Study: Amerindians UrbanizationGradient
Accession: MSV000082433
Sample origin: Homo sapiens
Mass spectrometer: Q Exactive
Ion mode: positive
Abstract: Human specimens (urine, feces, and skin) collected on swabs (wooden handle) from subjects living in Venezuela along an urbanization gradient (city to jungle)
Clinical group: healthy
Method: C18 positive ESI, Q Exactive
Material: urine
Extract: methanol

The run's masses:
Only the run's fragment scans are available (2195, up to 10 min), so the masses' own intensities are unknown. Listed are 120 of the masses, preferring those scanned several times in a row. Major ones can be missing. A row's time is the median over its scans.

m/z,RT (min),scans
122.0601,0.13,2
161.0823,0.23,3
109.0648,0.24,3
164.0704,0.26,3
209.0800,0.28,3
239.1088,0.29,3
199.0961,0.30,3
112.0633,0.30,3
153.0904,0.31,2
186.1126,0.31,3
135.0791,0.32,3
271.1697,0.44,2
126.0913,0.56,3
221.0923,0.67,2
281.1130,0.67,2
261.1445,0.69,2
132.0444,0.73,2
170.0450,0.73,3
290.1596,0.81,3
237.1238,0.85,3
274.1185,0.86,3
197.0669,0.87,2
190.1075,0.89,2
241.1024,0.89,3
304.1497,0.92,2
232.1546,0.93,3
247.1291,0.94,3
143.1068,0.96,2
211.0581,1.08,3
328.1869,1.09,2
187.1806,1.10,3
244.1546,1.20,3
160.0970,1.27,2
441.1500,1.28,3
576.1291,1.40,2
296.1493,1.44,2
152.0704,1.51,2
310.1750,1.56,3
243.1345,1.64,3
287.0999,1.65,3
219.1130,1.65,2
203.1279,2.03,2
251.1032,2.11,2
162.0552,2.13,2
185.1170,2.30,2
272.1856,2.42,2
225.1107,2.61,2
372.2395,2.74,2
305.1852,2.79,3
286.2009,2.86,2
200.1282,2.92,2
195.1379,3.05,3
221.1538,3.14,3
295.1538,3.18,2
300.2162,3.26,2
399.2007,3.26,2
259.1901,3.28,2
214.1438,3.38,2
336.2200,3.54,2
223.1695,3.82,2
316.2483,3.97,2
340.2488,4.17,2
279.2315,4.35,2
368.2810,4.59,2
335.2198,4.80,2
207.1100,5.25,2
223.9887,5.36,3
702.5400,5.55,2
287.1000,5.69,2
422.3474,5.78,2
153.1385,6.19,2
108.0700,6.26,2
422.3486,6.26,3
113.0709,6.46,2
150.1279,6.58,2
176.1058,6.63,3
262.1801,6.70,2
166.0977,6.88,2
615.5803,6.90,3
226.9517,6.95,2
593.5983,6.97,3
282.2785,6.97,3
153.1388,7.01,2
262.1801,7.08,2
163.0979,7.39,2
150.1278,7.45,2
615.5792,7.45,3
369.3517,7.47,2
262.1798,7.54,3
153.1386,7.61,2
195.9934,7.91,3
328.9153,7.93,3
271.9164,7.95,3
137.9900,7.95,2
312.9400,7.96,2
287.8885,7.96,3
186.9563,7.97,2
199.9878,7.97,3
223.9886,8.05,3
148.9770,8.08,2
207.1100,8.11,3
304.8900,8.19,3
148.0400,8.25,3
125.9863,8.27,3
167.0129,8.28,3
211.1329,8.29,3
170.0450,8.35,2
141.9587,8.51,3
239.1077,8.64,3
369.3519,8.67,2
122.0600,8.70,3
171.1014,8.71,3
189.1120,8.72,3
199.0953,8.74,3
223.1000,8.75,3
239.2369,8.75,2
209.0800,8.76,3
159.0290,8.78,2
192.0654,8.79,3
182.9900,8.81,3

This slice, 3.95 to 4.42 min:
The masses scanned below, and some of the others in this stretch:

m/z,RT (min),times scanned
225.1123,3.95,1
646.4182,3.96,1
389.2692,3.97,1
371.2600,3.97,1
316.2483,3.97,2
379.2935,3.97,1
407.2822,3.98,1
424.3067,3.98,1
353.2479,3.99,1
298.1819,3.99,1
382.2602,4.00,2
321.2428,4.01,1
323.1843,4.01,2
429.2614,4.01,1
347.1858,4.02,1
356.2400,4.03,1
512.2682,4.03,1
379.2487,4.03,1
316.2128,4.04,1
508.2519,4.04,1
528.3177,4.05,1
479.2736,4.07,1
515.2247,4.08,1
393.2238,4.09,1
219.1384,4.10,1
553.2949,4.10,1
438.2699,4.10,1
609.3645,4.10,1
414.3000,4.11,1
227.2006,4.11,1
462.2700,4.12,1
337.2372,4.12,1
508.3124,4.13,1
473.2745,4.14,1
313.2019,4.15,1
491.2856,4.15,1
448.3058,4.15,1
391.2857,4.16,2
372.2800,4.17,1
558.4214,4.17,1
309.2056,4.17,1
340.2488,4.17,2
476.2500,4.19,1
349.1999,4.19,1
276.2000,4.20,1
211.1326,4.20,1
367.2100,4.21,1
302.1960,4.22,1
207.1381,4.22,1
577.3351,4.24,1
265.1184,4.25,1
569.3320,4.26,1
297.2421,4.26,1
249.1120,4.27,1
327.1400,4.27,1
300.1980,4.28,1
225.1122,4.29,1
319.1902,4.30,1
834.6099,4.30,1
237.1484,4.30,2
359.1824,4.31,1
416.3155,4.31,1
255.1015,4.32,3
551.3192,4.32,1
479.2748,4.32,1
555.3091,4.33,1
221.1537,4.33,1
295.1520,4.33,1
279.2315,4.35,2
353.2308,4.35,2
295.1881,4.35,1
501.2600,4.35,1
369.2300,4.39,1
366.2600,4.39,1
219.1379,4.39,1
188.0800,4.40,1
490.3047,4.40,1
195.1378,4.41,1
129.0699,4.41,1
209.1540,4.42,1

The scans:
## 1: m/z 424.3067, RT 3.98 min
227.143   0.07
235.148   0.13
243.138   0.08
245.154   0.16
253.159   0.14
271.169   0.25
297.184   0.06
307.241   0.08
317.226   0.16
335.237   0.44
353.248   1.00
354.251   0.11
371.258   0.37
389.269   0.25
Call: [M+NH4]+ of C24H38O5; best candidate, uncertain: 7-Ketodeoxycholic acid, CC(CCC(=O)O)C1CCC2C3C(=O)CC4CC(O)CCC4(C)C3CC(O)C12C. Likely class: Steroids and steroid derivatives.
Structure candidates for C24H38O5 [M+NH4]+, most likely first: 7-Ketodeoxycholic acid, CC(CCC(=O)O)C1CCC2C3C(=O)CC4CC(O)CCC4(C)C3CC(O)C12C, p=67% | not listed, p=33%
Annotated peaks: m/z 227.143 C16H19O+ | m/z 307.241 C23H31+ | m/z 335.237 C24H31O+ | m/z 353.248 C24H33O2+ | m/z 371.258 C24H35O3+ loss of 2 H2O + NH3 | m/z 389.269 C24H37O4+ loss of H2O + NH3

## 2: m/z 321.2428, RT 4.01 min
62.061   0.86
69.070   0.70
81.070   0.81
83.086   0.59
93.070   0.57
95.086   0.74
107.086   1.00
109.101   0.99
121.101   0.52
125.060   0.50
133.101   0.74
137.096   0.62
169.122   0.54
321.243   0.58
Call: The ion is C20H33O3+.
Annotated peaks: m/z 69.070 C5H9+ | m/z 81.070 C6H9+ | m/z 83.086 C6H11+ | m/z 93.070 C7H9+ | m/z 95.086 C7H11+ | m/z 107.086 C8H11+ | m/z 109.101 C8H13+ | m/z 121.101 C9H13+ | m/z 125.060 C7H9O2+ | m/z 133.101 C10H13+ | m/z 137.096 C9H13O+ | m/z 169.122 C10H17O2+ | m/z 321.243 C20H33O3+ (precursor)

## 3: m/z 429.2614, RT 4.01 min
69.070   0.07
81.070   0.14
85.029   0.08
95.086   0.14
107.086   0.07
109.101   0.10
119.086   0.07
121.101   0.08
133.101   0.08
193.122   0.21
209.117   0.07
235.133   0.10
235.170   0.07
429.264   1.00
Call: Comes out with scan 1, and the two masses fit one molecule, C24H38O5, as [M+NH4]+ there and [M+Na]+ here. So this ion is probably C24H38NaO5+.
Structure candidates for C24H38O5 [M+Na]+, most likely first: 3-alpha-7-beta-12-keto, CC(CCC(=O)O)C1CCC2C3C(O)CC4CC(O)CCC4(C)C3CC(=O)C12C, p=8% | CC(CCC(=O)O)C1CCC2C3C(O)C(=O)C4CC(O)CCC4(C)C3CCC12C, p=3% | not listed, p=89%
Annotated peaks: m/z 69.070 C5H9+ | m/z 81.070 C6H9+ | m/z 85.029 C4H5O2+ | m/z 95.086 C7H11+ | m/z 107.086 C8H11+ | m/z 109.101 C8H13+ | m/z 119.086 C9H11+ | m/z 121.101 C9H13+ | m/z 133.101 C10H13+ | m/z 193.122 C12H17O2+ | m/z 209.117 C12H17O3+ | m/z 235.133 C14H19O3+ | m/z 235.170 C15H23O2+ | m/z 429.264 C24H38NaO5+ (precursor)

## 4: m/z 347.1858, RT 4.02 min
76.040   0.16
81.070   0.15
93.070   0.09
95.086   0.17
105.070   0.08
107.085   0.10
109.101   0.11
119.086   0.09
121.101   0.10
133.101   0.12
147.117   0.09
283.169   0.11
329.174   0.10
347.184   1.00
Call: The ion is C20H27O5+.
Annotated peaks: m/z 81.070 C6H9+ | m/z 93.070 C7H9+ | m/z 95.086 C7H11+ | m/z 105.070 C8H9+ | m/z 107.085 C8H11+ | m/z 109.101 C8H13+ | m/z 119.086 C9H11+ | m/z 121.101 C9H13+ | m/z 133.101 C10H13+ | m/z 147.117 C11H15+ | m/z 283.169 C19H23O2+ loss of CH2O2 + H2O | m/z 329.174 C20H25O4+ loss of H2O | m/z 347.184 C20H27O5+ (precursor)

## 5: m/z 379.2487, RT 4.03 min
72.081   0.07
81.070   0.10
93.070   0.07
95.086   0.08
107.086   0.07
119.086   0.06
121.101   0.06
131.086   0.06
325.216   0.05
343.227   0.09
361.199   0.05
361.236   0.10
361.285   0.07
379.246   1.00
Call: The ion is C22H35O5+.
Annotated peaks: m/z 81.070 C6H9+ | m/z 93.070 C7H9+ | m/z 95.086 C7H11+ | m/z 107.086 C8H11+ | m/z 119.086 C9H11+ | m/z 121.101 C9H13+ | m/z 131.086 C10H11+ | m/z 325.216 C22H29O2+ loss of 3 H2O | m/z 343.227 C22H31O3+ loss of 2 H2O | m/z 361.236 C22H33O4+ loss of H2O | m/z 379.246 C22H35O5+ (precursor)

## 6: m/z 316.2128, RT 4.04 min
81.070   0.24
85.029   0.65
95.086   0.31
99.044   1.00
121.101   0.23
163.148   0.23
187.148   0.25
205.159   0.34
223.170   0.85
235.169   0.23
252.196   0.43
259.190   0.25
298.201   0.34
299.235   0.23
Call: Ion C16H30NO5+, likely [M+H]+ of C16H29NO5; structure open.
Structure candidates for C16H29NO5 [M+H]+, most likely first: 14-(carboxymethylamino)-14-oxotetradecanoic acid, O=C(O)CCCCCCCCCCCCC(=O)NCC(=O)O (in silico), p=18% | not listed, p=82%
Annotated peaks: m/z 81.070 C6H9+ | m/z 85.029 C4H5O2+ | m/z 95.086 C7H11+ | m/z 99.044 C5H7O2+ | m/z 121.101 C9H13+ | m/z 163.148 C12H19+ | m/z 187.148 C14H19+ | m/z 205.159 C14H21O+ | m/z 223.170 C14H23O2+ loss of C2H7NO3 | m/z 235.169 C15H23O2+ | m/z 252.196 C15H26NO2+ loss of CH2O2 + H2O | m/z 259.190 C14H27O4+ loss of C2H3NO | m/z 298.201 C16H28NO4+ loss of H2O

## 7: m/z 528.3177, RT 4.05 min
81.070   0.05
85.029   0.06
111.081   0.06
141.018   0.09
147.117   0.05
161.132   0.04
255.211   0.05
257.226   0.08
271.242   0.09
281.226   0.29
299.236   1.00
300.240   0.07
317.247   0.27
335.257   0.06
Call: Ion C27H46NO9+, likely [M+NH4]+ of C27H42O9; structure open.
Annotated peaks: m/z 81.070 C6H9+ | m/z 85.029 C4H5O2+ | m/z 111.081 C7H11O+ | m/z 141.018 C6H5O4+ | m/z 147.117 C11H15+ | m/z 161.132 C12H17+ | m/z 255.211 C19H27+ | m/z 257.226 C19H29+ | m/z 271.242 C20H31+ | m/z 281.226 C21H29+ | m/z 299.236 C21H31O+ | m/z 317.247 C21H33O2+ | m/z 335.257 C21H35O3+

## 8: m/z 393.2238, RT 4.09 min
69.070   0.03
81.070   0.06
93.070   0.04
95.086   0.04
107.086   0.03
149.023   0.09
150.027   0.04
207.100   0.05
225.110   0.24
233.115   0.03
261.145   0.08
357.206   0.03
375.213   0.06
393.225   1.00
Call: Ion C20H34NaO6+, likely [M+Na]+ of C20H34O6; structure open.
Annotated peaks: m/z 69.070 C5H9+ | m/z 81.070 C6H9+ | m/z 93.070 C7H9+ | m/z 95.086 C7H11+ | m/z 107.086 C8H11+ | m/z 149.023 C8H5O3+ | m/z 207.100 C10H16NaO3+ | m/z 225.110 C10H18NaO4+ | m/z 233.115 C12H18NaO3+ | m/z 261.145 C14H22NaO3+ | m/z 375.213 C20H32NaO5+ loss of H2O | m/z 393.225 C20H34NaO6+ (precursor)

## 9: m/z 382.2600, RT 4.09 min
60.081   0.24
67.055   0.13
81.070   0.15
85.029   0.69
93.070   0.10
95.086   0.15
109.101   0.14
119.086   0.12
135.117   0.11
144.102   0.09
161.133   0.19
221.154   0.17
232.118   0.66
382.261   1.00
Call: [M+H]+ of CAR 14:3;O, C21H35NO5 (rule-based lipid annotation).
Annotated peaks: m/z 60.081 C3H10N+ | m/z 67.055 C5H7+ | m/z 81.070 C6H9+ | m/z 85.029 C4H5O2+ | m/z 93.070 C7H9+ | m/z 95.086 C7H11+ | m/z 109.101 C8H13+ | m/z 119.086 C9H11+ | m/z 135.117 C10H15+ | m/z 144.102 C7H14NO2+ | m/z 161.133 C12H17+ | m/z 221.154 C14H21O2+ | m/z 232.118 C10H18NO5+ | m/z 382.261 C21H36NO5+ (precursor)

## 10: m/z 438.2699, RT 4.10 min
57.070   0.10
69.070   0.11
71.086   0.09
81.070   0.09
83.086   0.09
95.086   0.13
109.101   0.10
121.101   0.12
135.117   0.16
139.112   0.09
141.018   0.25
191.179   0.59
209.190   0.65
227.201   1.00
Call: Ion C20H40NO9+, likely [M+NH4]+ of C20H36O9; structure open. Likely class: Fatty Acyls.
Annotated peaks: m/z 57.070 C4H9+ | m/z 69.070 C5H9+ | m/z 71.086 C5H11+ | m/z 81.070 C6H9+ | m/z 83.086 C6H11+ | m/z 95.086 C7H11+ | m/z 109.101 C8H13+ | m/z 121.101 C9H13+ | m/z 135.117 C10H15+ | m/z 139.112 C9H15O+ | m/z 141.018 C6H5O4+ | m/z 191.179 C14H23+ | m/z 209.190 C14H25O+ | m/z 227.201 C14H27O2+

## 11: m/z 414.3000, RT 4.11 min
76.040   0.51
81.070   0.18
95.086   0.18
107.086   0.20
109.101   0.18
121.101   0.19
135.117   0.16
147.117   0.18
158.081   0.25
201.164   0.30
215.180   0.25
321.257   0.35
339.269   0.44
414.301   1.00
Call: The ion is C26H40NO3+.
Annotated peaks: m/z 76.040 C2H6NO2+ | m/z 81.070 C6H9+ | m/z 95.086 C7H11+ | m/z 107.086 C8H11+ | m/z 109.101 C8H13+ | m/z 121.101 C9H13+ | m/z 135.117 C10H15+ | m/z 147.117 C11H15+ | m/z 158.081 C7H12NO3+ | m/z 201.164 C15H21+ | m/z 215.180 C16H23+ | m/z 321.257 C24H33+ loss of C2H7NO3 | m/z 339.269 C24H35O+ loss of C2H5NO2 | m/z 414.301 C26H40NO3+ (precursor)

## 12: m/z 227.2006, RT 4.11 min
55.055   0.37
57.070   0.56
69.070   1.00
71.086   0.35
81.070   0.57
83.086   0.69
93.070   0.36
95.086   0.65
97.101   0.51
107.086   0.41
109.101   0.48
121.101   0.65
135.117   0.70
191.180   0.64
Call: The ion is C14H27O2+. May be an in-source fragment.
Annotated peaks: m/z 55.055 C4H7+ | m/z 57.070 C4H9+ | m/z 69.070 C5H9+ | m/z 71.086 C5H11+ | m/z 81.070 C6H9+ | m/z 83.086 C6H11+ | m/z 93.070 C7H9+ | m/z 95.086 C7H11+ | m/z 97.101 C7H13+ | m/z 107.086 C8H11+ | m/z 109.101 C8H13+ | m/z 121.101 C9H13+ | m/z 191.180 C14H23+ loss of 2 H2O

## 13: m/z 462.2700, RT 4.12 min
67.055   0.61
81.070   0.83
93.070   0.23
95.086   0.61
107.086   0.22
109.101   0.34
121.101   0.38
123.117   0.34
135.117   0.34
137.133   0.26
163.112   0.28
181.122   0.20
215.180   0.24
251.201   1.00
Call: Ion C22H40NO9+, likely [M+NH4]+ of C22H36O9; structure open.
Annotated peaks: m/z 67.055 C5H7+ | m/z 81.070 C6H9+ | m/z 93.070 C7H9+ | m/z 95.086 C7H11+ | m/z 107.086 C8H11+ | m/z 109.101 C8H13+ | m/z 121.101 C9H13+ | m/z 123.117 C9H15+ | m/z 135.117 C10H15+ | m/z 137.133 C10H17+ | m/z 163.112 C11H15O+ | m/z 181.122 C11H17O2+ | m/z 215.180 C16H23+ | m/z 251.201 C16H27O2+

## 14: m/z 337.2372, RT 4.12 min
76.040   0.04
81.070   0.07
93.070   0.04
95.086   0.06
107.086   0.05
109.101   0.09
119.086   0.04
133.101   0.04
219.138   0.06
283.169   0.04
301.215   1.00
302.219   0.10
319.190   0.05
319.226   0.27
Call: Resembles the [M+H-H2O]+ spectrum of aphidicolin (CC1(CO)C(O)CCC2(C)C1CCC1CC3CC12CCC3(O)CO, m/z 321.2424); the precursor differs by +O. (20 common, 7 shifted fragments) That gives C20H33O4+. The scaffold is a hypothesis.
Annotated peaks: m/z 81.070 C6H9+ | m/z 93.070 C7H9+ | m/z 95.086 C7H11+ | m/z 107.086 C8H11+ | m/z 109.101 C8H13+ | m/z 119.086 C9H11+ | m/z 133.101 C10H13+ | m/z 219.138 C14H19O2+ | m/z 301.215 C20H29O2+ loss of 2 H2O | m/z 319.226 C20H31O3+ loss of H2O

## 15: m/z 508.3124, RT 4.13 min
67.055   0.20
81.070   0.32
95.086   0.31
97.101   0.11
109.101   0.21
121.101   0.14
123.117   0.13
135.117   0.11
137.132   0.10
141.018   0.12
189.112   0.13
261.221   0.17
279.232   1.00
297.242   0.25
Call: Ion C24H46NO10+, likely [M+NH4]+ of C24H42O10; structure open. Likely class: Fatty Acyls.
Structure candidates for C24H42O10 [M+NH4]+, most likely first: 12-Hydroxy-13-O-glucuronoside-octadec-9Z-enoate, CCCCCC(O)C(CC=CCCCCCCCC(=O)O)OC1OC(C(=O)O)C(O)C(O)C1O, p=11% | 12-O-Glucuronoside-13-hydroxyoctadec-9Z-enoate, CCCCCC(OC1OC(C(=O)O)C(O)C(O)C1O)C(O)CC=CCCCCCCCC(=O)O, p=11% | 9-Hydroxy-10-O-glucuronoside-12Z-octadecenoate, CCCCCC=CCC(OC1OC(C(=O)O)C(O)C(O)C1O)C(O)CCCCCCCC(=O)O, p=6% | 10-Hydroxy-octadec-12Z-enoate-9-glucuronide, CCCCCC=CCC(O)C(CCCCCCCC(=O)O)OC1OC(C(=O)O)C(O)C(O)C1O, p=4% | not listed, p=68%
Annotated peaks: m/z 67.055 C5H7+ | m/z 81.070 C6H9+ | m/z 95.086 C7H11+ | m/z 97.101 C7H13+ | m/z 109.101 C8H13+ | m/z 121.101 C9H13+ | m/z 123.117 C9H15+ | m/z 135.117 C10H15+ | m/z 137.132 C10H17+ | m/z 141.018 C6H5O4+ | m/z 189.112 C9H17O4+ | m/z 261.221 C18H29O+ | m/z 279.232 C18H31O2+ | m/z 297.242 C18H33O3+

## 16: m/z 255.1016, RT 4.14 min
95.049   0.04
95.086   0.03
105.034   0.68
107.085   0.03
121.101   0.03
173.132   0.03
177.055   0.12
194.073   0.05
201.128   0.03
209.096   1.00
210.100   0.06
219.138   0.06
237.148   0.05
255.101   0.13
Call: C16H14O3, [M+H]+: Ketoprofen or an isomer (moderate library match). CC(C(=O)O)c1cccc(C(=O)c2ccccc2)c1.
Annotated peaks: m/z 95.049 C6H7O+ | m/z 105.034 C7H5O+ | m/z 177.055 C10H9O3+ loss of C6H6 | m/z 209.096 C15H13O+ loss of CH2O2 | m/z 255.101 C16H15O3+ (precursor)

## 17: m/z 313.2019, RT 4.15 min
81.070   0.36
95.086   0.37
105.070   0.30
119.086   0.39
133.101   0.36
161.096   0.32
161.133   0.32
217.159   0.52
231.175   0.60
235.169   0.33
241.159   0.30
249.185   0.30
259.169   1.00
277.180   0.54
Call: Ion formula probably C17H29O5+.
Annotated peaks: m/z 81.070 C6H9+ | m/z 95.086 C7H11+ | m/z 105.070 C8H9+ | m/z 119.086 C9H11+ | m/z 133.101 C10H13+ | m/z 161.096 C11H13O+ | m/z 161.133 C12H17+ | m/z 217.159 C15H21O+ | m/z 231.175 C16H23O+ | m/z 235.169 C15H23O2+ loss of C2H6O3 | m/z 241.159 C17H21O+ | m/z 249.185 C16H25O2+ loss of CH2O2 + H2O | m/z 259.169 C17H23O2+ loss of 3 H2O | m/z 277.180 C17H25O3+ loss of 2 H2O

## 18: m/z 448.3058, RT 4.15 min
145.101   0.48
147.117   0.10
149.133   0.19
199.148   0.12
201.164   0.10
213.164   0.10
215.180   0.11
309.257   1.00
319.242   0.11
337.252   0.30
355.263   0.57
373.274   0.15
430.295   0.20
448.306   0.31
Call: The ion is C26H42NO5+. Likely class: Steroids and steroid derivatives.
Annotated peaks: m/z 145.101 C11H13+ | m/z 147.117 C11H15+ | m/z 149.133 C11H17+ | m/z 199.148 C15H19+ | m/z 201.164 C15H21+ | m/z 213.164 C16H21+ | m/z 215.180 C16H23+ | m/z 309.257 C23H33+ | m/z 319.242 C24H31+ | m/z 337.252 C24H33O+ | m/z 355.263 C24H35O2+ loss of C2H7NO3 | m/z 373.274 C24H37O3+ loss of C2H5NO2 | m/z 430.295 C26H40NO4+ loss of H2O | m/z 448.306 C26H42NO5+ (precursor)

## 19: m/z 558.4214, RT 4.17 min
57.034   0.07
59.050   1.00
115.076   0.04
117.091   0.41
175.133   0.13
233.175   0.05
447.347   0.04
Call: C27H56O10, seen as [M+NH4]+; assigned to PPG (9), CC(O)COC(C)COC(C)COC(C)COC(C)COC(C)COC(C)COC(C)COC(C)CO. Likely class: Organooxygen compounds.
Structure candidates for C27H56O10 [M+NH4]+, most likely first: PPG (9), CC(O)COC(C)COC(C)COC(C)COC(C)COC(C)COC(C)COC(C)COC(C)CO, p=97% | not listed, p=3%
Annotated peaks: m/z 57.034 C3H5O+ | m/z 59.050 C3H7O+ | m/z 115.076 C6H11O2+ | m/z 117.091 C6H13O2+ | m/z 175.133 C9H19O3+ | m/z 233.175 C12H25O4+

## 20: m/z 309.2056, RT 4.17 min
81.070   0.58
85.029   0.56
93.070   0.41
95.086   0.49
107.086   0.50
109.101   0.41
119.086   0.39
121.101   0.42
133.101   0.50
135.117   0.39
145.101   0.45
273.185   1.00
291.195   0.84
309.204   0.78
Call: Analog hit: 4-hydroxy-6-[2-(2-methyl-1,2,4a,5,6,7,8,8a-octahydronaphthalen-1-yl)ethyl]oxan-2-one | CC1C=CC2CCCCC2C1CCC1CC(O)CC(=O)O1 | [M+H]+ | delta +15.9949 | +O. 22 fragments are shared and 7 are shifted. Likely C18H28O4, observed as [M+H]+. Treat the relationship as a lead only.
Annotated peaks: m/z 81.070 C6H9+ | m/z 93.070 C7H9+ | m/z 95.086 C7H11+ | m/z 107.086 C8H11+ | m/z 109.101 C8H13+ | m/z 119.086 C9H11+ | m/z 121.101 C9H13+ | m/z 133.101 C10H13+ | m/z 135.117 C10H15+ | m/z 145.101 C11H13+ | m/z 273.185 C18H25O2+ loss of 2 H2O | m/z 291.195 C18H27O3+ loss of H2O | m/z 309.204 C18H29O4+ (precursor)

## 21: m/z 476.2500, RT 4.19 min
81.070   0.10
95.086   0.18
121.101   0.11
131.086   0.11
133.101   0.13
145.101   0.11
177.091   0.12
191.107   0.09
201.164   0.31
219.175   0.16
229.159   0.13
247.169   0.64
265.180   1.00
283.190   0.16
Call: Ion C22H38NO10+, likely [M+NH4]+ of C22H34O10; structure open.
Annotated peaks: m/z 81.070 C6H9+ | m/z 95.086 C7H11+ | m/z 121.101 C9H13+ | m/z 131.086 C10H11+ | m/z 133.101 C10H13+ | m/z 145.101 C11H13+ | m/z 177.091 C11H13O2+ | m/z 191.107 C12H15O2+ | m/z 201.164 C15H21+ | m/z 219.175 C15H23O+ | m/z 229.159 C16H21O+ | m/z 247.169 C16H23O2+ | m/z 265.180 C16H25O3+ | m/z 283.190 C16H27O4+

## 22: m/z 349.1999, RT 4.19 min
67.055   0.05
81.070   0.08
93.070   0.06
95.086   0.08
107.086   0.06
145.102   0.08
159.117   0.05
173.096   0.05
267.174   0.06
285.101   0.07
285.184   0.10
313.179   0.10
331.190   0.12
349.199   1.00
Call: The ion is C20H29O5+.
Annotated peaks: m/z 67.055 C5H7+ | m/z 81.070 C6H9+ | m/z 93.070 C7H9+ | m/z 95.086 C7H11+ | m/z 107.086 C8H11+ | m/z 145.102 C11H13+ | m/z 159.117 C12H15+ | m/z 173.096 C12H13O+ | m/z 267.174 C19H23O+ | m/z 285.184 C19H25O2+ loss of CH2O2 + H2O | m/z 313.179 C20H25O3+ loss of 2 H2O | m/z 331.190 C20H27O4+ loss of H2O | m/z 349.199 C20H29O5+ (precursor)

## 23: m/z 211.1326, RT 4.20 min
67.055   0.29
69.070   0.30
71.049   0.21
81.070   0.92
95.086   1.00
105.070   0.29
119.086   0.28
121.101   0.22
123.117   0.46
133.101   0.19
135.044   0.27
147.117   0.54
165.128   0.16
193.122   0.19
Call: The ion is C12H19O3+.
Annotated peaks: m/z 67.055 C5H7+ | m/z 69.070 C5H9+ | m/z 71.049 C4H7O+ | m/z 81.070 C6H9+ | m/z 95.086 C7H11+ | m/z 105.070 C8H9+ | m/z 119.086 C9H11+ loss of C3H8O3 | m/z 121.101 C9H13+ loss of C3H6O3 | m/z 123.117 C9H15+ loss of C3H4O3 | m/z 133.101 C10H13+ loss of C2H6O3 | m/z 147.117 C11H15+ loss of CH2O2 + H2O | m/z 165.128 C11H17O+ loss of CH2O2 | m/z 193.122 C12H17O2+ loss of H2O

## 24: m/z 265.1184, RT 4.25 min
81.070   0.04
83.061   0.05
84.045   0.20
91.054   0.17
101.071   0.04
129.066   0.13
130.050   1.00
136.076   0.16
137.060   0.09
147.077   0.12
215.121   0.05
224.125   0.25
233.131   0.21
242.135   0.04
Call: Formula C13H16N2O4, ion [M+H]+. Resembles Phenylacetylglutamine (NC(=O)CCC(NC(=O)Cc1ccccc1)C(=O)O) but not peak for peak; possibly an isomer.
Annotated peaks: m/z 83.061 C4H7N2+ | m/z 84.045 C4H6NO+ | m/z 91.054 C7H7+ | m/z 101.071 C4H9N2O+ | m/z 129.066 C5H9N2O2+ | m/z 130.050 C5H8NO3+ | m/z 136.076 C8H10NO+ | m/z 147.077 C5H11N2O3+

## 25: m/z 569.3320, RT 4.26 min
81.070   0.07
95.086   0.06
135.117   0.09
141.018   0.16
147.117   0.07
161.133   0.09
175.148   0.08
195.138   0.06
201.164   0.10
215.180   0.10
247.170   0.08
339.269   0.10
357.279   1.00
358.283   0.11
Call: Neutral formula C30H48O10 ([M+H]+); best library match 23-carboxy-7-hydroxy-24-norcholan-3-yl b-D-glucopyranosiduronic acid, SMILES OC1CC2CC(OC3OC(C(=O)O)C(O)C(O)C3O)CCC2(C)C2CCC3(C)C(C(C)CCC(=O)O)CCC3C12. Could also be CC(CCC(=O)O)C1CCC2C3CCC4CC(OC5OC(C(=O)O)C(O)C(O)C5O)CCC4(C)C3CC(O)C12C.
Annotated peaks: m/z 135.117 C10H15+ | m/z 141.018 C6H5O4+ | m/z 147.117 C11H15+ | m/z 161.133 C12H17+ | m/z 175.148 C13H19+ | m/z 195.138 C12H19O2+ | m/z 201.164 C15H21+ | m/z 215.180 C16H23+ | m/z 247.170 C16H23O2+ | m/z 339.269 C24H35O+ | m/z 357.279 C24H37O2+

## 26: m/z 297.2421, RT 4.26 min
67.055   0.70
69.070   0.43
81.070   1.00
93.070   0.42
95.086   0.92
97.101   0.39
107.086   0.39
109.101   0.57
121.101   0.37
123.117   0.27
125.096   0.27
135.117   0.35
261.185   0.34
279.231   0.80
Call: The ion is C18H33O3+.
Annotated peaks: m/z 67.055 C5H7+ | m/z 69.070 C5H9+ | m/z 81.070 C6H9+ | m/z 93.070 C7H9+ | m/z 95.086 C7H11+ | m/z 97.101 C7H13+ | m/z 107.086 C8H11+ | m/z 109.101 C8H13+ | m/z 121.101 C9H13+ | m/z 123.117 C9H15+ | m/z 125.096 C8H13O+ | m/z 135.117 C10H15+ | m/z 279.231 C18H31O2+ loss of H2O

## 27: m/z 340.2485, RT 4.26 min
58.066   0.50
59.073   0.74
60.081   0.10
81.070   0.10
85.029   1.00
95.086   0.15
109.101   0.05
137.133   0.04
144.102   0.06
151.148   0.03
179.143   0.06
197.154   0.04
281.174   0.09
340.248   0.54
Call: Lipid: CAR 12:2 (C19H33NO4, [M+H]+). The chain is known only by its carbons and double bonds.
Annotated peaks: m/z 58.066 C3H8N+ | m/z 60.081 C3H10N+ | m/z 81.070 C6H9+ | m/z 85.029 C4H5O2+ | m/z 95.086 C7H11+ | m/z 109.101 C8H13+ | m/z 144.102 C7H14NO2+ | m/z 179.143 C12H19O+ | m/z 197.154 C12H21O2+ | m/z 281.174 C16H25O4+ loss of C3H9N | m/z 340.248 C19H34NO4+ (precursor)

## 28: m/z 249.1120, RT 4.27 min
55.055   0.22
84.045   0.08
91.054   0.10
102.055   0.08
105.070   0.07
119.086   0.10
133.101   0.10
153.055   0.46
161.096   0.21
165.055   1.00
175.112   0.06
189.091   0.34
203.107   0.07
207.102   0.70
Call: The ion is C14H17O4+.
Annotated peaks: m/z 55.055 C4H7+ | m/z 91.054 C7H7+ | m/z 105.070 C8H9+ | m/z 119.086 C9H11+ | m/z 133.101 C10H13+ | m/z 153.055 C8H9O3+ loss of C6H8O | m/z 161.096 C11H13O+ loss of C3H4O3 | m/z 165.055 C9H9O3+ loss of C5H8O | m/z 175.112 C12H15O+ loss of C2H2O3 | m/z 189.091 C12H13O2+ loss of C2H4O2 | m/z 203.107 C13H15O2+ loss of CH2O2 | m/z 207.102 C12H15O3+ loss of C2H2O

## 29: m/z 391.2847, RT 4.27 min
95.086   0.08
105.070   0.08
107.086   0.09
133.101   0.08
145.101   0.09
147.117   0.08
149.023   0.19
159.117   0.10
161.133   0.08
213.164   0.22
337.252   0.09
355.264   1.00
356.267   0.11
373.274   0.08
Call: [M+H-H2O]+ of cholic acid (C24H40O5); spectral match. CC(CCC(=O)O)C1CCC2C3C(O)CC4CC(O)CCC4(C)C3CC(O)C12C The isomer 1,3,12-Trihydroxycholan-24-oic acid (CC(CCC(=O)O)C1CCC2C3CCC4CC(O)CC(O)C4(C)C3CC(O)C12C) fits about as well.
Annotated peaks: m/z 95.086 C7H11+ | m/z 105.070 C8H9+ | m/z 107.086 C8H11+ | m/z 133.101 C10H13+ | m/z 145.101 C11H13+ | m/z 147.117 C11H15+ | m/z 149.023 C8H5O3+ | m/z 159.117 C12H15+ | m/z 161.133 C12H17+ | m/z 213.164 C16H21+ | m/z 337.252 C24H33O+ loss of 3 H2O | m/z 355.264 C24H35O2+ loss of 2 H2O | m/z 373.274 C24H37O3+ loss of H2O

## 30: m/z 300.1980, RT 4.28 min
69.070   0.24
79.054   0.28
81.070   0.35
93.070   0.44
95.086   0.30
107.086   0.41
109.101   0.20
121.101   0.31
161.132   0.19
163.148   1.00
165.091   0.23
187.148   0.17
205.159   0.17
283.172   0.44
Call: The ion is C16H30NO2S+.
Annotated peaks: m/z 69.070 C5H9+ | m/z 79.054 C6H7+ | m/z 81.070 C6H9+ | m/z 93.070 C7H9+ | m/z 95.086 C7H11+ | m/z 107.086 C8H11+ | m/z 109.101 C8H13+ | m/z 121.101 C9H13+ | m/z 161.132 C12H17+ | m/z 163.148 C12H19+ | m/z 165.091 C10H13O2+ | m/z 187.148 C14H19+ | m/z 205.159 C14H21O+ | m/z 283.172 C16H27O2S+ loss of NH3

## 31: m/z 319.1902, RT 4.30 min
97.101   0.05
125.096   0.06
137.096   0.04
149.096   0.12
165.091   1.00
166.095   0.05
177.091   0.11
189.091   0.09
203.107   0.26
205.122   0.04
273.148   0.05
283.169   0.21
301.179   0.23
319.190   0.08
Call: The ion is C19H27O4+.
Annotated peaks: m/z 97.101 C7H13+ | m/z 125.096 C8H13O+ | m/z 137.096 C9H13O+ | m/z 149.096 C10H13O+ | m/z 165.091 C10H13O2+ | m/z 177.091 C11H13O2+ | m/z 189.091 C12H13O2+ | m/z 203.107 C13H15O2+ | m/z 205.122 C13H17O2+ | m/z 273.148 C17H21O3+ loss of C2H6O | m/z 283.169 C19H23O2+ loss of 2 H2O | m/z 301.179 C19H25O3+ loss of H2O | m/z 319.190 C19H27O4+ (precursor)

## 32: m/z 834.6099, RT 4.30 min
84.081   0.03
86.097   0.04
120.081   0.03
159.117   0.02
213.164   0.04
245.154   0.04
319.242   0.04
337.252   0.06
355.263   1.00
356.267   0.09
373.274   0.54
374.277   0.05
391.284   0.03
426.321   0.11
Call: The ion is C48H84NO10+.
Annotated peaks: m/z 245.154 C16H21O2+ | m/z 319.242 C24H31+ | m/z 337.252 C24H33O+ | m/z 355.263 C24H35O2+ | m/z 373.274 C24H37O3+ | m/z 426.321 C24H44NO5+

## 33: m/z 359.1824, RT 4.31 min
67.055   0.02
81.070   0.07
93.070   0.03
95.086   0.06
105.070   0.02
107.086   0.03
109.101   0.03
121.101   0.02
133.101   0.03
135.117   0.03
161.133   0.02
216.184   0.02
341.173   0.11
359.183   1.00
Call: Ion C19H28NaO5+, likely [M+Na]+ of C19H28O5; structure open.
Annotated peaks: m/z 67.055 C5H7+ | m/z 81.070 C6H9+ | m/z 93.070 C7H9+ | m/z 95.086 C7H11+ | m/z 105.070 C8H9+ | m/z 107.086 C8H11+ | m/z 109.101 C8H13+ | m/z 121.101 C9H13+ | m/z 133.101 C10H13+ | m/z 135.117 C10H15+ | m/z 161.133 C12H17+ | m/z 341.173 C19H26NaO4+ loss of H2O | m/z 359.183 C19H28NaO5+ (precursor)

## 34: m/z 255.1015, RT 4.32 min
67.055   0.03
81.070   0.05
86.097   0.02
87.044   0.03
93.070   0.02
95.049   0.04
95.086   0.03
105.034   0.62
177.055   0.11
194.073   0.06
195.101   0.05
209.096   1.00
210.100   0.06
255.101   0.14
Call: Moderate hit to Ketoprofen, CC(C(=O)O)c1cccc(C(=O)c2ccccc2)c1; C16H14O3 as [M+H]+. The formula is firmer than the structure. Belongs to Benzenoids / Benzene and substituted derivatives.
Annotated peaks: m/z 93.070 C7H9+ | m/z 95.049 C6H7O+ | m/z 105.034 C7H5O+ | m/z 177.055 C10H9O3+ loss of C6H6 | m/z 209.096 C15H13O+ loss of CH2O2 | m/z 255.101 C16H15O3+ (precursor)

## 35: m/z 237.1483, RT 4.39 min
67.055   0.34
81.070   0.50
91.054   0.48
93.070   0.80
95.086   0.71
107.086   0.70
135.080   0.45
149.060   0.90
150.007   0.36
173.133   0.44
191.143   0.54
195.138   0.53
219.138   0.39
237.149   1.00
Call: The ion is C14H21O3+.
Annotated peaks: m/z 67.055 C5H7+ | m/z 81.070 C6H9+ | m/z 91.054 C7H7+ | m/z 93.070 C7H9+ | m/z 95.086 C7H11+ | m/z 107.086 C8H11+ | m/z 135.080 C9H11O+ | m/z 149.060 C9H9O2+ loss of C5H12O | m/z 173.133 C13H17+ loss of CH2O2 + H2O | m/z 191.143 C13H19O+ loss of CH2O2 | m/z 195.138 C12H19O2+ loss of C2H2O | m/z 219.138 C14H19O2+ loss of H2O | m/z 237.149 C14H21O3+ (precursor)

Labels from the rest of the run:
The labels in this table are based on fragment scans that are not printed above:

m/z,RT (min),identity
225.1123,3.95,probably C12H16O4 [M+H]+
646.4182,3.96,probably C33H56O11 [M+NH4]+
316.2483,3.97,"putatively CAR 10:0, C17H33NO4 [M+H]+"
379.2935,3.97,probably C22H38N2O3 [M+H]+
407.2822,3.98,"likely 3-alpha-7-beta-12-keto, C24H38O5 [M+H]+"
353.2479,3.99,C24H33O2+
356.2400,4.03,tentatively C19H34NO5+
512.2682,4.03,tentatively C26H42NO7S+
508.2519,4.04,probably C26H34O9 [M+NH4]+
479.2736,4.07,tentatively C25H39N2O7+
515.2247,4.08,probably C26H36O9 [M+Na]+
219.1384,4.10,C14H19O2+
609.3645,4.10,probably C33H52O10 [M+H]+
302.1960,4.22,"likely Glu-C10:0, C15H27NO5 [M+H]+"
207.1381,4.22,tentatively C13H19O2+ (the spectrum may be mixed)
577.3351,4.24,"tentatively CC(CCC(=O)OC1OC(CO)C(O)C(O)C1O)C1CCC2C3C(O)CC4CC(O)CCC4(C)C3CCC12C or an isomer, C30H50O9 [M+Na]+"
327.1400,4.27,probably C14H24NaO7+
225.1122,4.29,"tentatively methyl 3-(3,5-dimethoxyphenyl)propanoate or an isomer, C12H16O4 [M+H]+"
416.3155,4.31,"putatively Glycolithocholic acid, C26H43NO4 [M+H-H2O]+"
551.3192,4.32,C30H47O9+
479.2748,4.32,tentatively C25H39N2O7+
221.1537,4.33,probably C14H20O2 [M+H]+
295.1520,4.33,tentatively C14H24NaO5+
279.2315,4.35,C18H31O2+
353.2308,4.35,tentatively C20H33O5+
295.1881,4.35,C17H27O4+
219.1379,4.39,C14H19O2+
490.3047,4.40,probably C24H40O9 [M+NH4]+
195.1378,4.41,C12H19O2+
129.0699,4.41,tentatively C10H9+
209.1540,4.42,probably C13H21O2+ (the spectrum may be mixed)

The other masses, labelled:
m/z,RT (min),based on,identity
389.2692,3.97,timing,probably [M+H-H2O]+ of the molecule that gives 424.3067 (tentatively 7-Ketodeoxycholic acid)
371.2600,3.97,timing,probably [M+H-2H2O]+ of the molecule that gives 407.2822 (likely 3-alpha-7-beta-12-keto)
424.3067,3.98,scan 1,"tentatively 7-Ketodeoxycholic acid, C24H38O5 [M+NH4]+"
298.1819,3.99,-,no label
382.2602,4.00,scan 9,"CAR 14:3;O, C21H35NO5 [M+H]+"
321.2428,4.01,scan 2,C20H33O3+
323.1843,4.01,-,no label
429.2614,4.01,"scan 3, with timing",probably [M+Na]+ of the molecule that gives 424.3067 (tentatively 7-Ketodeoxycholic acid)
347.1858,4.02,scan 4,C20H27O5+
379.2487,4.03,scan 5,C22H35O5+
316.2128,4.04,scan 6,probably C16H29NO5 [M+H]+
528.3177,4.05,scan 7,probably C27H42O9 [M+NH4]+
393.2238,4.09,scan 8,probably C20H34O6 [M+Na]+
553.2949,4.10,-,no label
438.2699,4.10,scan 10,probably C20H36O9 [M+NH4]+
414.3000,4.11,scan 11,C26H40NO3+
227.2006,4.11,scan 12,C14H27O2+
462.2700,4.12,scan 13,probably C22H36O9 [M+NH4]+
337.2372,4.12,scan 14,C20H33O4+
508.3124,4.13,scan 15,probably C24H42O10 [M+NH4]+
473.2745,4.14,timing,probably [M+H-H2O]+ of the molecule that gives 508.3124 (C24H42O10)
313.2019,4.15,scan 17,tentatively C17H29O5+
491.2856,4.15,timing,probably [M+H]+ of the molecule that gives 508.3124 (C24H42O10)
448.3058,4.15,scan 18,C26H42NO5+
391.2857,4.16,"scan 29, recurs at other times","putatively cholic acid or an isomer, C24H40O5 [M+H-H2O]+ (perhaps background, or a peak's tail)"
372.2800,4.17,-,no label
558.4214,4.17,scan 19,"PPG (9), C27H56O10 [M+NH4]+, usually a lab contaminant"
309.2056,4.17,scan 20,probably C18H28O4 [M+H]+
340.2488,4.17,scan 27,"CAR 12:2, C19H33NO4 [M+H]+"
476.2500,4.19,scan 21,probably C22H34O10 [M+NH4]+
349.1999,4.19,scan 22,C20H29O5+
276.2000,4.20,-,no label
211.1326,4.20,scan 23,C12H19O3+
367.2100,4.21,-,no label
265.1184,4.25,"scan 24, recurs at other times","tentatively Phenylacetylglutamine or an isomer, C13H16N2O4 [M+H]+ (perhaps background, or a peak's tail)"
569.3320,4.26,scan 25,"putatively 23-carboxy-7-hydroxy-24-norcholan-3-yl b-D-glucopyranosiduronic acid or an isomer, C30H48O10 [M+H]+"
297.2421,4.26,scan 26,C18H33O3+
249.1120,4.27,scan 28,C14H17O4+
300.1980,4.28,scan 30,C16H30NO2S+
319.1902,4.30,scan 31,C19H27O4+
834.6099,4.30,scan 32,C48H84NO10+
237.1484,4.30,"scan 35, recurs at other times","C14H21O3+ (perhaps background, or a peak's tail)"
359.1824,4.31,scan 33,probably C19H28O5 [M+Na]+
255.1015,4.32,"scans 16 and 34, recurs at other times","tentatively Ketoprofen or an isomer, C16H14O3 [M+H]+ (perhaps background, or a peak's tail)"
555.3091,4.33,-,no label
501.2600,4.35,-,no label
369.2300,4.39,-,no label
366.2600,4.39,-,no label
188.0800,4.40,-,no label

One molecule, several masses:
- At 3.98 min, 2 masses probably come from one molecule, likely 3-alpha-7-beta-12-keto (C24H38O5): 407.2822 [M+H]+ and 371.2600 [M+H-2H2O]+.
- At 3.98 min, 3 masses probably come from one molecule, tentatively 7-Ketodeoxycholic acid (C24H38O5): 424.3067 [M+NH4]+, 429.2614 [M+Na]+ and 389.2692 [M+H-H2O]+.
- At 4.13 min, 3 masses probably come from one molecule, C24H42O10: 508.3124 [M+NH4]+, 491.2856 [M+H]+ and 473.2745 [M+H-H2O]+.